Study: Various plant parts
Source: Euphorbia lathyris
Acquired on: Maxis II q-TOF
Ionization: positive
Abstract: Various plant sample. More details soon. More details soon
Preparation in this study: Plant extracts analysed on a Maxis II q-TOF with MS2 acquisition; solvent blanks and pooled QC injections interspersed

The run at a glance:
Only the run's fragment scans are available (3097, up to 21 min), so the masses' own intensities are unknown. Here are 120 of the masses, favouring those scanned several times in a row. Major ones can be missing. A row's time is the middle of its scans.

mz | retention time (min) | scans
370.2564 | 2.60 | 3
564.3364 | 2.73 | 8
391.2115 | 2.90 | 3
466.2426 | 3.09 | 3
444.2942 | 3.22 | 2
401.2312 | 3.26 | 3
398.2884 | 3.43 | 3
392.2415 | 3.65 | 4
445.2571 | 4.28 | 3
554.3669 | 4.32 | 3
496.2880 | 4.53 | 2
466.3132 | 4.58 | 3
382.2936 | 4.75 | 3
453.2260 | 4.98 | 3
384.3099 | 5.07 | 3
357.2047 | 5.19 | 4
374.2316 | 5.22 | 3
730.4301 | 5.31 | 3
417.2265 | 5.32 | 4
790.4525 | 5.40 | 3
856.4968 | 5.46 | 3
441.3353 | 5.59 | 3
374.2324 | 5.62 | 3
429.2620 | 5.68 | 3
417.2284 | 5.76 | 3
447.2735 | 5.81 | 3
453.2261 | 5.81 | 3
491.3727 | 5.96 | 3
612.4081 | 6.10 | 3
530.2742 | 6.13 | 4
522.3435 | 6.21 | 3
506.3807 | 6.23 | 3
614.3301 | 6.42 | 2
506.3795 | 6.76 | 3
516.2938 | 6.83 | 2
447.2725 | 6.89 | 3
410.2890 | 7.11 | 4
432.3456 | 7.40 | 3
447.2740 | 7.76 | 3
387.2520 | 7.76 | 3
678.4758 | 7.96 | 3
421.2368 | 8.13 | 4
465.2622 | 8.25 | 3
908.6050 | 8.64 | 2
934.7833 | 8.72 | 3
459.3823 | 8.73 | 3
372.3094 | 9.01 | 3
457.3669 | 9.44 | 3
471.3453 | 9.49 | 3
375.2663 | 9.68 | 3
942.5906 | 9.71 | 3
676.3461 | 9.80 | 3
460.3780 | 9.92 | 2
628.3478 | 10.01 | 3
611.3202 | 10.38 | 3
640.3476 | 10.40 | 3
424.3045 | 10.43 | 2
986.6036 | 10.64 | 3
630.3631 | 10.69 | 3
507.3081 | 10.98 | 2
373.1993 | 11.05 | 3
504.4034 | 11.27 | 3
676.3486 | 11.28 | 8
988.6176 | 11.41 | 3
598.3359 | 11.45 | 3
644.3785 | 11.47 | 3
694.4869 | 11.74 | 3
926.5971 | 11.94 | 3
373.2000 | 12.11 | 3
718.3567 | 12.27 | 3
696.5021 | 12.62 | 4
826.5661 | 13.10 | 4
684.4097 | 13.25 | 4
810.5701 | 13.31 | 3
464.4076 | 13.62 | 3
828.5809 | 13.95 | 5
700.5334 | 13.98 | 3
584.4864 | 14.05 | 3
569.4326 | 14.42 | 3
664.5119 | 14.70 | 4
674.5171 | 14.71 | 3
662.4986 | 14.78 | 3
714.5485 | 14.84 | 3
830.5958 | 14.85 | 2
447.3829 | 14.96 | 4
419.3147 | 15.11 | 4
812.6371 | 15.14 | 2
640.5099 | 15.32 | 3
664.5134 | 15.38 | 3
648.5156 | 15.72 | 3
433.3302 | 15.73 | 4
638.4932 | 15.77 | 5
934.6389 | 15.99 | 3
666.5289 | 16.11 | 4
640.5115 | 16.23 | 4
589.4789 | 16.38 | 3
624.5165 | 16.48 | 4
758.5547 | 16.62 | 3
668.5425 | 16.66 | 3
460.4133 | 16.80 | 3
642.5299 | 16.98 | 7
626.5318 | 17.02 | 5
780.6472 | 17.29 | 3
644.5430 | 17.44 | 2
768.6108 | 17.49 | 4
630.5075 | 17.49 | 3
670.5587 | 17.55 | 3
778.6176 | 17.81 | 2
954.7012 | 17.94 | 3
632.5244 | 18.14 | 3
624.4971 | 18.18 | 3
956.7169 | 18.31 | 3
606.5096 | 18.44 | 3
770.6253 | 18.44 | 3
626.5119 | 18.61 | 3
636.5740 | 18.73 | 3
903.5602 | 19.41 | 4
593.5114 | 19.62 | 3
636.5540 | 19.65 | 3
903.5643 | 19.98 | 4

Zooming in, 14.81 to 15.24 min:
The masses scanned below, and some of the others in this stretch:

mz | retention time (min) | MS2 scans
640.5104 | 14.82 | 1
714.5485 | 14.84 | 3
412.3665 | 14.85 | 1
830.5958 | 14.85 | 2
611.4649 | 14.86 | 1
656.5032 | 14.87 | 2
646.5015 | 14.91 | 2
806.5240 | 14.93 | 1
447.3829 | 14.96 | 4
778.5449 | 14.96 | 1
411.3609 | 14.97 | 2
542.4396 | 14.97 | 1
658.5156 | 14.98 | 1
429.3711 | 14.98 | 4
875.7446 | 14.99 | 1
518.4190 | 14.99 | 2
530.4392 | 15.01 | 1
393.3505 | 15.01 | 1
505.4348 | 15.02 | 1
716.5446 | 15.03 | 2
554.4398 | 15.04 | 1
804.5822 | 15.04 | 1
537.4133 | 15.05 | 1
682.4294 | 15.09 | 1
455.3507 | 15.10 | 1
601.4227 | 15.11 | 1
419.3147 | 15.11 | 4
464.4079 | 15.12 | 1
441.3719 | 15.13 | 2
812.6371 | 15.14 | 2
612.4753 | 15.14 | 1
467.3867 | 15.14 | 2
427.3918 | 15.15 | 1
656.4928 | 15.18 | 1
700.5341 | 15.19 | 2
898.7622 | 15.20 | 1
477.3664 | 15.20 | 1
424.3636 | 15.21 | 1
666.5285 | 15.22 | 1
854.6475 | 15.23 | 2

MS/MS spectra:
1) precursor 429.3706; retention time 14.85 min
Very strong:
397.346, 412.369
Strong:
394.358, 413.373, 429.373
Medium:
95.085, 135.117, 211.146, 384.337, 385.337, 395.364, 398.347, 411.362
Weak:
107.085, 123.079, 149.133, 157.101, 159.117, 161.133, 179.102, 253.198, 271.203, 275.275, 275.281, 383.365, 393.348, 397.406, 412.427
Ion formula C29H49O2+; adduct and structure open. Likely class: Steroids and steroid derivatives.
Peak formulas, by exact mass:
  95.085 = C7H11+
  135.117 = C10H15+
  211.146 = C16H19+
  383.365 = C28H47+ (CH2O2 lost)
  384.337 = C27H44O+•
  393.348 = C29H45+ (2 H2O lost)
  394.358 = C29H46+•
  397.346 = C28H45O+ (CH4O lost)
  411.362 = C29H47O+ (H2O lost)
  412.369 = C29H48O+•
  429.373 = C29H49O2+ (precursor)

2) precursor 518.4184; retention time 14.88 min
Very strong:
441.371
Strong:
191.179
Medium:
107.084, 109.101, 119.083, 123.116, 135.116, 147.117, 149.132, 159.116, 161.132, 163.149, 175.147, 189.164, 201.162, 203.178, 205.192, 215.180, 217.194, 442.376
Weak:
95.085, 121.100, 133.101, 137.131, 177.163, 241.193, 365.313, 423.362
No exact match. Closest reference: a known compound, CC(=O)OC1CC(=O)C2(C)C(CCC3(C)C2CCC2C4(C)CCC(C(C)C)=C4CCC23C)C1(C)C ([M+NH4]+ 500.4098), shifted by +18.0106 (+H2O). Ion formula C32H56NO4+. The scaffold is a hypothesis.
Peak formulas, by exact mass:
  95.085 = C7H11+
  107.084 = C8H11+
  109.101 = C8H13+
  123.116 = C9H15+
  135.116 = C10H15+
  137.131 = C10H17+
  147.117 = C11H15+
  159.116 = C12H15+
  175.147 = C13H19+
  177.163 = C13H21+
  191.179 = C14H23+
  201.162 = C15H21+
  203.178 = C15H23+
  217.194 = C16H25+
  423.362 = C30H47O+
  441.371 = C30H49O2+ (C2H7NO2 lost)

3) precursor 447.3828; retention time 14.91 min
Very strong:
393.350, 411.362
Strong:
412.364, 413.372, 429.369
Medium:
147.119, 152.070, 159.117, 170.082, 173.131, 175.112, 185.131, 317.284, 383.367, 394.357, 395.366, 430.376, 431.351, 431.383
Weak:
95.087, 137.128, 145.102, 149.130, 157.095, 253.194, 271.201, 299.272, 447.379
C29H51O3+; most likely C29H50O3 as [M+H]+. No structure assigned. Likely class: Steroids and steroid derivatives.
Peak formulas, by exact mass:
  159.117 = C12H15+
  173.131 = C13H17+
  185.131 = C14H17+
  299.272 = C22H35+
  317.284 = C22H37O+
  383.367 = C28H47+ (CH2O2 + H2O lost)
  393.350 = C29H45+ (3 H2O lost)
  394.357 = C29H46+•
  411.362 = C29H47O+ (2 H2O lost)
  429.369 = C29H49O2+ (H2O lost)
  431.351 = C28H47O3+ (CH4 lost)
  447.379 = C29H51O3+ (precursor)

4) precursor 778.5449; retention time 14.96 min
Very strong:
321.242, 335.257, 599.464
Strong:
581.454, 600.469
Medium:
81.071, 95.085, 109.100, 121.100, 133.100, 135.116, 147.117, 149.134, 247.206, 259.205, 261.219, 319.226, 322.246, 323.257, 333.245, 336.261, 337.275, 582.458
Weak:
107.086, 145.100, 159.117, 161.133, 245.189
monogalactosyldiacylglycerol; MGDG 17:3_18:3; C44H72O10; [M+NH4]+. Double-bond positions are not determined.
Peak formulas, by exact mass:
  95.085 = C7H11+
  107.086 = C8H11+
  109.100 = C8H13+
  135.116 = C10H15+
  145.100 = C11H13+
  147.117 = C11H15+
  245.189 = C17H25O+
  259.205 = C18H27O+
  261.219 = C18H29O+
  319.226 = C20H31O3+
  321.242 = C20H33O3+
  323.257 = C20H35O3+
  333.245 = C24H31N+•
  335.257 = C21H35O3+
  337.275 = C24H35N+•
  581.454 = C38H61O4+
  599.464 = C38H63O5+

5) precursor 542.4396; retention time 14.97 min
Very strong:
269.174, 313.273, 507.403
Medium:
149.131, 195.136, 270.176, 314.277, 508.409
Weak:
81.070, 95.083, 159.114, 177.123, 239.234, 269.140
Ion formula probably C31H60NO6+.
Peak formulas, by exact mass:
  195.136 = C12H19O2+
  269.174 = C15H25O4+
  313.273 = C19H37O3+
  507.403 = C31H55O5+ (H2O + NH3 lost)

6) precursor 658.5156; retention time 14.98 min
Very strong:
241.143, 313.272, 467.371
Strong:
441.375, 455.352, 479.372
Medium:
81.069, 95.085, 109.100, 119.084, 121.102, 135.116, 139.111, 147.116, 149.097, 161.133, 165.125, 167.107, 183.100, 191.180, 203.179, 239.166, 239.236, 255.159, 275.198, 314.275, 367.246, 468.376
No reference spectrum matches. Formula: undetermined. Small ions: 167.107 C10H15O2+, 147.116 C11H15+, 139.111 C9H15O+, 135.116 C10H15+, 109.100 C8H13+, 95.085 C7H11+, 81.069 C6H9+.

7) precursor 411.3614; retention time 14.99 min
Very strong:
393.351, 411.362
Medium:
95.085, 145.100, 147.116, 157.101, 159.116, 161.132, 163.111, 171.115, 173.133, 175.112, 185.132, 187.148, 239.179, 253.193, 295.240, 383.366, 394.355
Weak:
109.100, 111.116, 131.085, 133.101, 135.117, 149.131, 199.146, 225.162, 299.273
Elutes with scan 3, and together they fit one molecule, C29H50O3, as [M+H]+ there and [M+H-2H2O]+ here. The ion is then C29H47O+.
Peak formulas, by exact mass:
  95.085 = C7H11+
  109.100 = C8H13+
  111.116 = C8H15+
  131.085 = C10H11+
  145.100 = C11H13+
  147.116 = C11H15+
  159.116 = C12H15+
  163.111 = C11H15O+
  171.115 = C13H15+
  185.132 = C14H17+
  187.148 = C14H19+
  225.162 = C17H21+
  239.179 = C18H23+
  253.193 = C19H25+
  295.240 = C22H31+
  299.273 = C22H35+
  383.366 = C28H47+ (CO lost)
  393.351 = C29H45+ (H2O lost)
  411.362 = C29H47O+ (precursor)

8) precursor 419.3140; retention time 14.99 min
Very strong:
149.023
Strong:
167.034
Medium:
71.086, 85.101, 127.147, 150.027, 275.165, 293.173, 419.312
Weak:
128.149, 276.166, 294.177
Tentatively Diisononyl phthalate, CC(C)CCCCCCOC(=O)c1ccccc1C(=O)OCCCCCCC(C)C or a related isomer (C26H42O4, [M+H]+). Likely class: Benzene and substituted derivatives.
Peak formulas, by exact mass:
  71.086 = C5H11+
  85.101 = C6H13+
  127.147 = C9H19+
  149.023 = C8H5O3+
  167.034 = C8H7O4+
  293.173 = C17H25O4+
  419.312 = C26H43O4+ (precursor)

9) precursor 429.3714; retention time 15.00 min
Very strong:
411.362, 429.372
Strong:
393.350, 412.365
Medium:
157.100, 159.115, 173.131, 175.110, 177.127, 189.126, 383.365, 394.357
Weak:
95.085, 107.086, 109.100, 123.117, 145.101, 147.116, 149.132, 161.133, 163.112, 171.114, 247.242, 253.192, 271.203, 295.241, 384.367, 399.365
Ion formula C29H49O2+; adduct and structure open.
Peak formulas, by exact mass:
  95.085 = C7H11+
  123.117 = C9H15+
  145.101 = C11H13+
  147.116 = C11H15+
  157.100 = C12H13+
  159.115 = C12H15+
  163.112 = C11H15O+
  173.131 = C13H17+
  175.110 = C12H15O+
  177.127 = C12H17O+
  189.126 = C13H17O+
  383.365 = C28H47+ (CH2O2 lost)
  393.350 = C29H45+ (2 H2O lost)
  411.362 = C29H47O+ (H2O lost)
  429.372 = C29H49O2+ (precursor)

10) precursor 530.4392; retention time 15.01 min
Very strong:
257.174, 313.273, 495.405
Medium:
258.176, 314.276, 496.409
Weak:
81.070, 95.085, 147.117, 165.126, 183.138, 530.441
Ion formula probably C30H60NO6+.
Peak formulas, by exact mass:
  257.174 = C14H25O4+
  313.273 = C19H37O3+
  530.441 = C30H60NO6+ (precursor)

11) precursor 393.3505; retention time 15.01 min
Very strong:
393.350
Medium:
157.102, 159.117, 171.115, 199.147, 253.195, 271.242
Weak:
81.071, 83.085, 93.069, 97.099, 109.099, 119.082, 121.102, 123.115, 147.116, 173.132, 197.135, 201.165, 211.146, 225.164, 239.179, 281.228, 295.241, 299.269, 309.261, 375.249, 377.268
Ion formula probably C29H45+.
Peak formulas, by exact mass:
  83.085 = C6H11+
  93.069 = C7H9+
  123.115 = C9H15+
  147.116 = C11H15+
  159.117 = C12H15+
  171.115 = C13H15+
  173.132 = C13H17+
  199.147 = C15H19+
  211.146 = C16H19+
  225.164 = C17H21+
  239.179 = C18H23+
  253.195 = C19H25+
  271.242 = C20H31+
  295.241 = C22H31+ (C7H14 lost)
  393.350 = C29H45+ (precursor)

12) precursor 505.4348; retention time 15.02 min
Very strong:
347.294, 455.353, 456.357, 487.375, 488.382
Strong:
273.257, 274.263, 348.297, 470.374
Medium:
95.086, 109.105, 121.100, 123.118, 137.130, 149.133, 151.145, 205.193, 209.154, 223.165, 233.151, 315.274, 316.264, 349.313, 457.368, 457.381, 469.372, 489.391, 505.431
Ion formula probably C31H57N2O3+. This ion alone may not settle the call. Some main peaks are unassigned, so the spectrum may be mixed.

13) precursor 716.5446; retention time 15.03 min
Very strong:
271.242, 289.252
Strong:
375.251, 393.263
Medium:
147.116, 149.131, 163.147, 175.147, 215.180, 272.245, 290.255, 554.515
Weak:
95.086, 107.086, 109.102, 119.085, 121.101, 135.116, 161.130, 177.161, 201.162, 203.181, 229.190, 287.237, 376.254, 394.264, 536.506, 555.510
Ion formula probably C43H74NO7+.
Peak formulas, by exact mass:
  119.085 = C9H11+
  147.116 = C11H15+
  163.147 = C12H19+
  175.147 = C13H19+
  215.180 = C16H23+
  271.242 = C20H31+
  289.252 = C20H33O+
  375.251 = C23H35O4+
  554.515 = C34H68NO4+

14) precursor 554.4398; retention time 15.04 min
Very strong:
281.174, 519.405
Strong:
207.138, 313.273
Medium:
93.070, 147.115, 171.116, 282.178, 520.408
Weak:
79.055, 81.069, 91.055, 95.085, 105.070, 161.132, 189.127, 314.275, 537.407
Ion formula probably C32H60NO6+.
Peak formulas, by exact mass:
  93.070 = C7H9+
  147.115 = C11H15+
  171.116 = C13H15+
  189.127 = C13H17O+
  207.138 = C13H19O2+
  281.174 = C16H25O4+
  313.273 = C19H37O3+
  519.405 = C32H55O5+ (H2O + NH3 lost)

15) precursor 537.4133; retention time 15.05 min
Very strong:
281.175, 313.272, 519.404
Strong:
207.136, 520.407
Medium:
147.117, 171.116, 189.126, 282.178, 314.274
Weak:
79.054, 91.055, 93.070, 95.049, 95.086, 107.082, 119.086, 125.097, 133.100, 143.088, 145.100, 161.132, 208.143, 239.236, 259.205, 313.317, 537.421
Ion formula probably C32H57O6+.
Peak formulas, by exact mass:
  93.070 = C7H9+
  145.100 = C11H13+
  171.116 = C13H15+
  189.126 = C13H17O+
  207.136 = C13H19O2+
  281.175 = C16H25O4+
  313.272 = C19H37O3+
  519.404 = C32H55O5+ (H2O lost)

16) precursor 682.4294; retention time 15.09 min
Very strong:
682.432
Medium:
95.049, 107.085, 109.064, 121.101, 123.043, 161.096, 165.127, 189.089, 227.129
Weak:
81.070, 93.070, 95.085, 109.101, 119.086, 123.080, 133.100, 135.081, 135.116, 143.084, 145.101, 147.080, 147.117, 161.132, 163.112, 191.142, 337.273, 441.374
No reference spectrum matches. Formula: undetermined. Small ions: 165.127 C11H17O+, 163.112 C11H15O+, 145.101 C11H13+, 143.084 C11H11+, 135.116 C10H15+, 123.080 C8H11O+, 119.086 C9H11+, 109.101 C8H13+, 107.085 C8H11+, 95.085 C7H11+, 95.049 C6H7O+, 93.070 C7H9+, 81.070 C6H9+.

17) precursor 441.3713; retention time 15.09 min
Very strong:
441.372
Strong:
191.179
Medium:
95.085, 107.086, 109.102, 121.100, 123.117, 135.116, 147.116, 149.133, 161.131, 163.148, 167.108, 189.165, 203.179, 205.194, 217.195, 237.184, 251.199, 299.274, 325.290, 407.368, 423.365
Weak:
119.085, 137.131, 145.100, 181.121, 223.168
Ion formula C30H49O2+; adduct and structure open.
Peak formulas, by exact mass:
  95.085 = C7H11+
  107.086 = C8H11+
  119.085 = C9H11+
  123.117 = C9H15+
  135.116 = C10H15+
  137.131 = C10H17+
  145.100 = C11H13+
  147.116 = C11H15+
  163.148 = C12H19+
  181.121 = C11H17O2+
  191.179 = C14H23+
  203.179 = C15H23+
  205.194 = C15H25+
  217.195 = C16H25+
  223.168 = C14H23O2+
  237.184 = C15H25O2+
  251.199 = C16H27O2+
  441.372 = C30H49O2+ (precursor)

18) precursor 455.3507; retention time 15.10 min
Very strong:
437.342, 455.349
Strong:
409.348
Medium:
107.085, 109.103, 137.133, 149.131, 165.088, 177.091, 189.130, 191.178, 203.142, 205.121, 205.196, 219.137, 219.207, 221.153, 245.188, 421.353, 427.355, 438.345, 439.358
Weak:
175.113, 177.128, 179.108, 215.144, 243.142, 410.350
Ion formula C30H47O3+; adduct and structure open.
Peak formulas, by exact mass:
  107.085 = C8H11+
  137.133 = C10H17+
  177.128 = C12H17O+
  191.178 = C14H23+
  203.142 = C14H19O+
  205.121 = C13H17O2+
  219.137 = C14H19O2+
  221.153 = C14H21O2+
  245.188 = C17H25O+
  427.355 = C29H47O2+ (CO lost)
  437.342 = C30H45O2+ (H2O lost)
  455.349 = C30H47O3+ (precursor)
Ranked candidates for C30H46O3 [M+H]+:
  CC1C(=O)CC(=O)C2C1(C)CCC1C2(C)CCC2(C)C3CC(C)(C)CCC3(C)CCC12C=O 8%
  CC1C(O)=CC(=O)C2C3(C)CCC4(C)C5CC(C)(C)CCC5(C)CCC4(C)C3CCC12C=O 3%
  CC1C(=O)CCC2C3(C)CCC4(C)C5CC(C)(C)CCC5(C)CCC4(C)C3CC(=O)C12C=O 3%
  none of these 86%

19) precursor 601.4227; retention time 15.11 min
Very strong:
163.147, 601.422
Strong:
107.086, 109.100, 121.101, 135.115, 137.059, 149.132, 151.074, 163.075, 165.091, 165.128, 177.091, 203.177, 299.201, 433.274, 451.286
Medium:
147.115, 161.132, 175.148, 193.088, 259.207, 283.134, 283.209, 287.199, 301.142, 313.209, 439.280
Ion formula probably C40H57O4+.
Peak formulas, by exact mass:
  107.086 = C8H11+
  109.100 = C8H13+
  137.059 = C8H9O2+
  147.115 = C11H15+
  151.074 = C9H11O2+
  163.075 = C10H11O2+
  163.147 = C12H19+
  175.148 = C13H19+
  177.091 = C11H13O2+
  287.199 = C19H27O2+
  299.201 = C20H27O2+
  301.142 = C18H21O4+
  433.274 = C29H37O3+
  439.280 = C28H39O4+
  601.422 = C40H57O4+ (precursor)

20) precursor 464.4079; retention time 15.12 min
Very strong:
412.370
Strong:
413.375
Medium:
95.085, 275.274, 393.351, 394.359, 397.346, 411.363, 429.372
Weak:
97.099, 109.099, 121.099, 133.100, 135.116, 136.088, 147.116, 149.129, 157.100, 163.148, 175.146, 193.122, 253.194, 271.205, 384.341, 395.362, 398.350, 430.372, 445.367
C29H54NO3+; most likely C29H50O3 as [M+NH4]+. No structure assigned. Likely class: Steroids and steroid derivatives.
Peak formulas, by exact mass:
  95.085 = C7H11+
  275.274 = C20H35+
  393.351 = C29H45+
  394.359 = C29H46+•
  397.346 = C28H45O+
  412.370 = C29H48O+•
  429.372 = C29H49O2+ (H2O + NH3 lost)

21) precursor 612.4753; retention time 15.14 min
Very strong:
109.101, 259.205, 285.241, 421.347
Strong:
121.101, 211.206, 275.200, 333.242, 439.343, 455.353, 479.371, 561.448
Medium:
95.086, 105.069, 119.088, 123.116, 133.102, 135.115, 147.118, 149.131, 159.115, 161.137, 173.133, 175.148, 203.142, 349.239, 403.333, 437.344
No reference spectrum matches. Formula: undetermined. Small ions: 123.116 C9H15+, 109.101 C8H13+, 105.069 C8H9+.

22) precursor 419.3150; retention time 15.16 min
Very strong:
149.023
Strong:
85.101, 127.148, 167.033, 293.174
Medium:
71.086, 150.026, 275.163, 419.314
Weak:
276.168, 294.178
Ion formula C26H43O4+; adduct and structure open. Likely class: Benzene and substituted derivatives.
Peak formulas, by exact mass:
  85.101 = C6H13+
  127.148 = C9H19+
  149.023 = C8H5O3+
  167.033 = C8H7O4+
  275.163 = C17H23O3+
  293.174 = C17H25O4+
  419.314 = C26H43O4+ (precursor)

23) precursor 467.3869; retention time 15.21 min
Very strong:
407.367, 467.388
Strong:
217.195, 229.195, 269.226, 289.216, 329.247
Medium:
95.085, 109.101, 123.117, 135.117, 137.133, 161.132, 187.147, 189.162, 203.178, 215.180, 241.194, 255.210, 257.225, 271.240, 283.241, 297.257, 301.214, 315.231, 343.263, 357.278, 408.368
Ion formula C32H51O2+; adduct and structure open.
Peak formulas, by exact mass:
  95.085 = C7H11+
  109.101 = C8H13+
  123.117 = C9H15+
  137.133 = C10H17+
  187.147 = C14H19+
  189.162 = C14H21+
  203.178 = C15H23+
  229.195 = C17H25+
  241.194 = C18H25+
  255.210 = C19H27+
  257.225 = C19H29+
  269.226 = C20H29+
  271.240 = C20H31+
  283.241 = C21H31+
  289.216 = C19H29O2+
  297.257 = C22H33+
  301.214 = C20H29O2+
  315.231 = C21H31O2+
  329.247 = C22H33O2+
  343.263 = C23H35O2+
  357.278 = C24H37O2+
  407.367 = C30H47+ (C2H4O2 lost)
  467.388 = C32H51O2+ (precursor)

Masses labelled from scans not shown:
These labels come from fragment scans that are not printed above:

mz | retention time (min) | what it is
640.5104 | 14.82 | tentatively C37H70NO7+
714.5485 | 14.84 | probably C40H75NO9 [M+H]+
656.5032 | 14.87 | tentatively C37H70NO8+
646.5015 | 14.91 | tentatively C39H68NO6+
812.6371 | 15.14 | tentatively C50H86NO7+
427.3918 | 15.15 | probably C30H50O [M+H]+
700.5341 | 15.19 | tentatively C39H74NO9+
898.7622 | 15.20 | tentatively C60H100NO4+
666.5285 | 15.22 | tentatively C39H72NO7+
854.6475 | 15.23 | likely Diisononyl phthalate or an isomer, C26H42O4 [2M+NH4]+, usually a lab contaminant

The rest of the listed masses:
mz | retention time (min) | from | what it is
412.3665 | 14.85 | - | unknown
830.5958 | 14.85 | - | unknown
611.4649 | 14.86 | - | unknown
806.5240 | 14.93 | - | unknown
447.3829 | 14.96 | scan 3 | probably C29H50O3 [M+H]+
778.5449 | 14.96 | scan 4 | MGDG 17:3_18:3, C44H72O10 [M+NH4]+
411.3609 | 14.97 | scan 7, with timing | probably [M+H-2H2O]+ of the molecule that gives 447.3829 (C29H50O3)
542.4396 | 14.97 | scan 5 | tentatively C31H60NO6+
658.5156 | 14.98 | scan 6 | unknown
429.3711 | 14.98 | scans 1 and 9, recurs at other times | C29H49O2+ (perhaps background, or a peak's tail)
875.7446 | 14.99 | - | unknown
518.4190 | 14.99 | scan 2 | C32H56NO4+
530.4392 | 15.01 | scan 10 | tentatively C30H60NO6+
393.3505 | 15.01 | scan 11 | tentatively C29H45+
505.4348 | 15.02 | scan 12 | tentatively C31H57N2O3+ (the spectrum may be mixed)
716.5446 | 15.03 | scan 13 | tentatively C43H74NO7+
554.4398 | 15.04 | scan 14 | tentatively C32H60NO6+
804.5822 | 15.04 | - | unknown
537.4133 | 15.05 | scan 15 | tentatively C32H57O6+
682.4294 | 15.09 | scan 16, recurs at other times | unknown (perhaps background, or a peak's tail)
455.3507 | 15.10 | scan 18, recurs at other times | C30H47O3+ (perhaps background, or a peak's tail)
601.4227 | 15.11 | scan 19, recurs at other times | tentatively C40H57O4+ (perhaps background, or a peak's tail)
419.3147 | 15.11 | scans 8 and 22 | tentatively Diisononyl phthalate or an isomer, C26H42O4 [M+H]+, usually a lab contaminant
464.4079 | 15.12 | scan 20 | probably C29H50O3 [M+NH4]+
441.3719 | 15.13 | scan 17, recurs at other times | C30H49O2+ (perhaps background, or a peak's tail)
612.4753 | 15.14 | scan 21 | unknown
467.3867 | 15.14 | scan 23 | C32H51O2+
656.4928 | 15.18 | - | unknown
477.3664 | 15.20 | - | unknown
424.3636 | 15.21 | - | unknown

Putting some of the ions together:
- At 14.96 min, 2 masses probably come from one molecule, C29H50O3: 447.3829 [M+H]+ and 411.3609 [M+H-2H2O]+.